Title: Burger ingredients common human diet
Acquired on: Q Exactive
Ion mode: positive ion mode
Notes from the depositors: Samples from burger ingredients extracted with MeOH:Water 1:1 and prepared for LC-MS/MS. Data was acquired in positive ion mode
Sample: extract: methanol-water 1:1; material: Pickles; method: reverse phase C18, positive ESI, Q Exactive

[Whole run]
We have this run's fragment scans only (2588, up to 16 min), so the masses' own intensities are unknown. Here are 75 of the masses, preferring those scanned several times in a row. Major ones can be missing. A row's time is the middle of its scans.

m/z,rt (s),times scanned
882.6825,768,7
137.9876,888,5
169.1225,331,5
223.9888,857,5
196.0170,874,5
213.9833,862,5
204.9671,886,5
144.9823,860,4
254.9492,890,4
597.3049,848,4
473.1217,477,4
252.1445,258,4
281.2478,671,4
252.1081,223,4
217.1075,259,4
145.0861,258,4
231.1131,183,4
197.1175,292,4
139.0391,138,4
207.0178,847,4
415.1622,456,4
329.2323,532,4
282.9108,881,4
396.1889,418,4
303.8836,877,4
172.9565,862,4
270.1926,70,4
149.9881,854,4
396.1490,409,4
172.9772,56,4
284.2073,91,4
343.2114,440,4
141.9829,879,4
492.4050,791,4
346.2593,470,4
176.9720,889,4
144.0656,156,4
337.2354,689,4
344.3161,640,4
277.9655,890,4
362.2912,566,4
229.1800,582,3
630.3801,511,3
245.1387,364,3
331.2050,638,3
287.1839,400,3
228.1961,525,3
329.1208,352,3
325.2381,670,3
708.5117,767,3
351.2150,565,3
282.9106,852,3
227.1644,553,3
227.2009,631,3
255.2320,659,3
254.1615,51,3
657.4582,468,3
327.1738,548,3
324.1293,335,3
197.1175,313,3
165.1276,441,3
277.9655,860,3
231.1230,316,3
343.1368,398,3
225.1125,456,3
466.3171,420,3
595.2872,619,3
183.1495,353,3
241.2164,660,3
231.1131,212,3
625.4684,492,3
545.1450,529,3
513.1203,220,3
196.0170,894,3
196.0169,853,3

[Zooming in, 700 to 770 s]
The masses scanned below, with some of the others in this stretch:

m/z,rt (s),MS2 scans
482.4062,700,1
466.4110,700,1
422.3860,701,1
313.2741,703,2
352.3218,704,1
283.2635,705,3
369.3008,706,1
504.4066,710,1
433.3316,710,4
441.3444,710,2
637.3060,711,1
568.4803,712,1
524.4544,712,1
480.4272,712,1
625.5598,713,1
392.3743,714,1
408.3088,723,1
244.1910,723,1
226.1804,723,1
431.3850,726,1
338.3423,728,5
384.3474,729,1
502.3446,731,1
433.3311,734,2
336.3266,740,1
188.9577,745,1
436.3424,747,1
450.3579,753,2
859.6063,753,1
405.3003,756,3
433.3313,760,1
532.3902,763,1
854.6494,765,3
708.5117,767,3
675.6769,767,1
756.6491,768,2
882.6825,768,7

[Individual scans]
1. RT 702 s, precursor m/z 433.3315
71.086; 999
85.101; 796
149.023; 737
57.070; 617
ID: C27H45O4+; most likely C27H44O4 as [M+H]+. No structure assigned. Estimated probability 0.92.
Fragment ions: 57.070 C4H9+; 71.086 C5H11+; 85.101 C6H13+; 149.023 C8H5O3+
Possible structures for C27H44O4 [M+H]+ (probability): CC(C)CCCCCCCOC(=O)c1ccccc1C(=O)OCCCCCCC(C)C, p=0.14; 2-O-decyl 1-O-nonyl benzene-1,2-dicarboxylate, CCCCCCCCCCOC(=O)c1ccccc1C(=O)OCCCCCCCCC, p=0.09; none of these, p=0.77

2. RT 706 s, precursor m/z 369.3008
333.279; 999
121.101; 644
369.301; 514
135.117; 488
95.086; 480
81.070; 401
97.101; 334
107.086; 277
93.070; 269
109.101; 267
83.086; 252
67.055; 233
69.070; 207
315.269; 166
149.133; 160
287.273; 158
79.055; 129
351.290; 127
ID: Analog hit: FA 18:2 | [M+H]+ | delta +88.0524 | +C4H8O2. (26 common, 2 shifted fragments) Ion C22H41O4+, neutral C22H40O4. The link is tentative.
Fragment ions: 67.055 C5H7+; 69.070 C5H9+; 81.070 C6H9+; 83.086 C6H11+; 93.070 C7H9+; 95.086 C7H11+; 97.101 C7H13+; 107.086 C8H11+; 109.101 C8H13+; 149.133 C11H17+; 333.279 C22H37O2+ (loss of 2 H2O); 351.290 C22H39O3+ (loss of H2O); 369.301 C22H41O4+ (precursor)

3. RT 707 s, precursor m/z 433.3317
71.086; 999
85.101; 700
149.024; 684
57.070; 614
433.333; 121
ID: C27H45O4+; most likely C27H44O4 as [M+H]+. No structure assigned. Estimated probability 0.92.
Fragment ions: 57.070 C4H9+; 71.086 C5H11+; 85.101 C6H13+; 149.024 C8H5O3+; 433.333 C27H45O4+ (precursor)
Possible structures for C27H44O4 [M+H]+ (probability): CC(C)CCCCCCCOC(=O)c1ccccc1C(=O)OCCCCCCC(C)C, p=0.14; 2-O-decyl 1-O-nonyl benzene-1,2-dicarboxylate, CCCCCCCCCCOC(=O)c1ccccc1C(=O)OCCCCCCCCC, p=0.09; none of these, p=0.77

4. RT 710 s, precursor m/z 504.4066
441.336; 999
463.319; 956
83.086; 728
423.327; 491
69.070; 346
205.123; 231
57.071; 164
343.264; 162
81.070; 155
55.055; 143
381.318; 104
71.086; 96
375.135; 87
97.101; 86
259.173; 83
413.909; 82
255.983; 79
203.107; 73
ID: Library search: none. No confident formula. Small ions: 97.101 C7H13+, 83.086 C6H11+, 81.070 C6H9+, 71.086 C5H11+, 69.070 C5H9+.

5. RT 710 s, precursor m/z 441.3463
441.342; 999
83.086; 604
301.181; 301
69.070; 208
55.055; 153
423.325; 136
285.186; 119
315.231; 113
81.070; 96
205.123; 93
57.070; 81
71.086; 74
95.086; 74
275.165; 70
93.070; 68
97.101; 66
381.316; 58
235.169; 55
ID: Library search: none. No confident formula. Small ions: 97.101 C7H13+, 95.086 C7H11+, 93.070 C7H9+, 83.086 C6H11+, 81.070 C6H9+, 71.086 C5H11+, 69.070 C5H9+, 57.070 C4H9+, 55.055 C4H7+.

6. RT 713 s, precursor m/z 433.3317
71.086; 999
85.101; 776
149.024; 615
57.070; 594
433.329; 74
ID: C27H45O4+; most likely C27H44O4 as [M+H]+. No structure assigned. Estimated probability 0.92.
Fragment ions: 57.070 C4H9+; 71.086 C5H11+; 85.101 C6H13+; 149.024 C8H5O3+; 433.329 C27H45O4+ (precursor)
Possible structures for C27H44O4 [M+H]+ (probability): CC(C)CCCCCCCOC(=O)c1ccccc1C(=O)OCCCCCCC(C)C, p=0.14; 2-O-decyl 1-O-nonyl benzene-1,2-dicarboxylate, CCCCCCCCCCOC(=O)c1ccccc1C(=O)OCCCCCCCCC, p=0.09; none of these, p=0.77

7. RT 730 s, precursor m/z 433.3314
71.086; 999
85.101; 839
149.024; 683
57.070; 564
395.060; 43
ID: C27H45O4+; most likely C27H44O4 as [M+H]+. No structure assigned. Estimated probability 0.92. Class: Benzene and substituted derivatives.
Fragment ions: 57.070 C4H9+; 71.086 C5H11+; 85.101 C6H13+; 149.024 C8H5O3+
Possible structures for C27H44O4 [M+H]+ (probability): CC(C)CCCCCCCOC(=O)c1ccccc1C(=O)OCCCCCCC(C)C, p=0.14; 2-O-decyl 1-O-nonyl benzene-1,2-dicarboxylate, CCCCCCCCCCOC(=O)c1ccccc1C(=O)OCCCCCCCCC, p=0.09; none of these, p=0.77

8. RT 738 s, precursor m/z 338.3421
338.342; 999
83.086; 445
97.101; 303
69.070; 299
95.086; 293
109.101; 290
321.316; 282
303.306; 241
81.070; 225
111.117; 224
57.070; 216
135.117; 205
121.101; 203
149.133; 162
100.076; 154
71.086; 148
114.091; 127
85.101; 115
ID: C22H44NO+; most likely C22H43NO as [M+H]+. No structure assigned. Estimated probability 0.94.
Fragment ions: 57.070 C4H9+; 69.070 C5H9+; 71.086 C5H11+; 81.070 C6H9+; 83.086 C6H11+; 85.101 C6H13+; 95.086 C7H11+; 97.101 C7H13+; 100.076 C5H10NO+; 109.101 C8H13+; 111.117 C8H15+; 114.091 C6H12NO+; 149.133 C11H17+; 303.306 C22H39+ (loss of H2O + NH3); 321.316 C22H41O+ (loss of NH3); 338.342 C22H44NO+ (precursor)

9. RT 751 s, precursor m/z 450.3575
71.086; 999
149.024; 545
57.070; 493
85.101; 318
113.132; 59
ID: C27H48NO4+; most likely C27H44O4 as [M+NH4]+. No structure assigned. Estimated probability 0.98. Class: Benzene and substituted derivatives.
Fragment ions: 57.070 C4H9+; 71.086 C5H11+; 85.101 C6H13+; 113.132 C8H17+; 149.024 C8H5O3+
Possible structures for C27H44O4 [M+NH4]+ (probability): CC(C)CCCCCCCOC(=O)c1ccccc1C(=O)OCCCCCCC(C)C, p=0.11; none of these, p=0.89

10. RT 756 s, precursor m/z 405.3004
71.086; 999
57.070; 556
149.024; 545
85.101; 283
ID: C25H41O4+; most likely C25H40O4 as [M+H]+. No structure assigned. Estimated probability 0.97.
Fragment ions: 57.070 C4H9+; 71.086 C5H11+; 85.101 C6H13+; 149.024 C8H5O3+
Possible structures for C25H40O4 [M+H]+ (probability): 1-O-heptyl 2-O-(8-methylnonyl) benzene-1,2-dicarboxylate, CCCCCCCOC(=O)c1ccccc1C(=O)OCCCCCCCC(C)C, p=0.20; CC(C)CCCCCCCOC(=O)c1ccccc1C(=O)OCCCCC(C)C (in silico), p=0.10; CC(C)CCCCCCOC(=O)c1ccccc1C(=O)OCCCCCC(C)C, p=0.05; CCCCCCCCCCOC(=O)c1ccccc1C(=O)OC(C(C)C)C(C)C, p=0.04; none of these, p=0.61

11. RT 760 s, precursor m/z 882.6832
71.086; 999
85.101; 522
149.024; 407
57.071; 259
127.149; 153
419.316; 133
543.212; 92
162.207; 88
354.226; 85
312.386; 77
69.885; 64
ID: [2M+NH4]+ of C27H44O4; a weak lead is 2-O-(8-methylnonyl) 1-O-nonyl benzene-1,2-dicarboxylate, CCCCCCCCCOC(=O)c1ccccc1C(=O)OCCCCCCCC(C)C or something close to it. Another ion of the same compound would help confirm this. Estimated probability 0.51.
Fragment ions: 57.071 C4H9+; 71.086 C5H11+; 85.101 C6H13+; 127.149 C9H19+; 149.024 C8H5O3+; 419.316 C26H43O4+

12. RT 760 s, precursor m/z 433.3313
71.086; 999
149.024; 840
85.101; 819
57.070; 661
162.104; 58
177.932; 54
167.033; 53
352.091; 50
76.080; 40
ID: C27H45O4+; most likely C27H44O4 as [M+H]+. No structure assigned. Estimated probability 0.92.
Fragment ions: 57.070 C4H9+; 71.086 C5H11+; 85.101 C6H13+; 149.024 C8H5O3+
Possible structures for C27H44O4 [M+H]+ (probability): CC(C)CCCCCCCOC(=O)c1ccccc1C(=O)OCCCCCCC(C)C, p=0.14; 2-O-decyl 1-O-nonyl benzene-1,2-dicarboxylate, CCCCCCCCCCOC(=O)c1ccccc1C(=O)OCCCCCCCCC, p=0.09; none of these, p=0.77

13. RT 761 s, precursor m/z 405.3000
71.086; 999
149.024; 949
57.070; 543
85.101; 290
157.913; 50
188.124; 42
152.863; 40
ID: C25H41O4+; most likely C25H40O4 as [M+H]+. No structure assigned. Estimated probability 0.97.
Fragment ions: 57.070 C4H9+; 71.086 C5H11+; 85.101 C6H13+; 149.024 C8H5O3+
Possible structures for C25H40O4 [M+H]+ (probability): 1-O-heptyl 2-O-(8-methylnonyl) benzene-1,2-dicarboxylate, CCCCCCCOC(=O)c1ccccc1C(=O)OCCCCCCCC(C)C, p=0.20; CC(C)CCCCCCCOC(=O)c1ccccc1C(=O)OCCCCC(C)C (in silico), p=0.10; CC(C)CCCCCCOC(=O)c1ccccc1C(=O)OCCCCCC(C)C, p=0.05; CCCCCCCCCCOC(=O)c1ccccc1C(=O)OC(C(C)C)C(C)C, p=0.04; none of these, p=0.61

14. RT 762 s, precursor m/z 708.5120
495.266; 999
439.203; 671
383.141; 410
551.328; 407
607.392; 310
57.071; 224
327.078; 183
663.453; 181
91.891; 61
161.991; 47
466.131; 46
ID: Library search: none. No confident formula. Neutral losses: C2H7N to 663.453. Small ions: 57.071 C4H9+.

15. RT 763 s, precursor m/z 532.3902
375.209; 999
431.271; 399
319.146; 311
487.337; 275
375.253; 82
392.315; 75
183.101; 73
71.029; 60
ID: Ion formula C32H55NO3P+; adduct and structure open. Estimated probability 0.98.
Fragment ions: 319.146 C18H24O3P+; 375.209 C22H32O3P+; 431.271 C26H40O3P+

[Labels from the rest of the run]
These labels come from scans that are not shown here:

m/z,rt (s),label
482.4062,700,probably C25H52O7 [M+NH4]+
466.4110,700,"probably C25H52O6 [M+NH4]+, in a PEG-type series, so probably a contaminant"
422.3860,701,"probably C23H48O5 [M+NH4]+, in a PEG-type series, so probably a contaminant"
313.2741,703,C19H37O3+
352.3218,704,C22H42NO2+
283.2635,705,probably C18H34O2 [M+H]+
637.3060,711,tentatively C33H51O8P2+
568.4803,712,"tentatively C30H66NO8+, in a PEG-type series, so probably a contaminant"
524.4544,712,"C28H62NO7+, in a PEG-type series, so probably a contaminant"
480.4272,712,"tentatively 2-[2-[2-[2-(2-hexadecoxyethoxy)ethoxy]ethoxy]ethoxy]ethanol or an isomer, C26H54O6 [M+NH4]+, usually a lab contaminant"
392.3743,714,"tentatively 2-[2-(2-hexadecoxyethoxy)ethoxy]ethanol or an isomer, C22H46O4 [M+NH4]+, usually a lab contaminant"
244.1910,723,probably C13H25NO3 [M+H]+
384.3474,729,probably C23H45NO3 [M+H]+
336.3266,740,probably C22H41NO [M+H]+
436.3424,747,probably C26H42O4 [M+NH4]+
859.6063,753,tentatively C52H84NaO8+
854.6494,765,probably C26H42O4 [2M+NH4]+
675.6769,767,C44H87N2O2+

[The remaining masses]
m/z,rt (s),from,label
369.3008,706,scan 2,probably C22H40O4 [M+H]+
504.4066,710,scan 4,unknown
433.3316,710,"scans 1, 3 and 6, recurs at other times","probably C27H44O4 [M+H]+ (perhaps background, or a peak's tail)"
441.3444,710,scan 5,unknown
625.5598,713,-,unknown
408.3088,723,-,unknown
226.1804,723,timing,probably [M+H-H2O]+ of the molecule that gives 244.1910 (C13H25NO3)
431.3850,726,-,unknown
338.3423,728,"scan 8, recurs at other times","probably C22H43NO [M+H]+ (perhaps background, or a peak's tail)"
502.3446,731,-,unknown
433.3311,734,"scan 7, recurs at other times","probably C27H44O4 [M+H]+ (perhaps background, or a peak's tail)"
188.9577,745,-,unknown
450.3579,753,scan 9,probably C27H44O4 [M+NH4]+
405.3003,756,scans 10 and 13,probably C25H40O4 [M+H]+
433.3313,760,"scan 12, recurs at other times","probably C27H44O4 [M+H]+ (perhaps background, or a peak's tail)"
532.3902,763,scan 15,C32H55NO3P+
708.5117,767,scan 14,unknown
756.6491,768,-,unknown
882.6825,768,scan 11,"tentatively 2-O-(8-methylnonyl) 1-O-nonyl benzene-1,2-dicarboxylate or an isomer, C27H44O4 [2M+NH4]+, usually a lab contaminant"

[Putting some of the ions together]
- At 723 s, 2 masses probably come from one molecule, C13H25NO3: 244.1910 [M+H]+ and 226.1804 [M+H-H2O]+.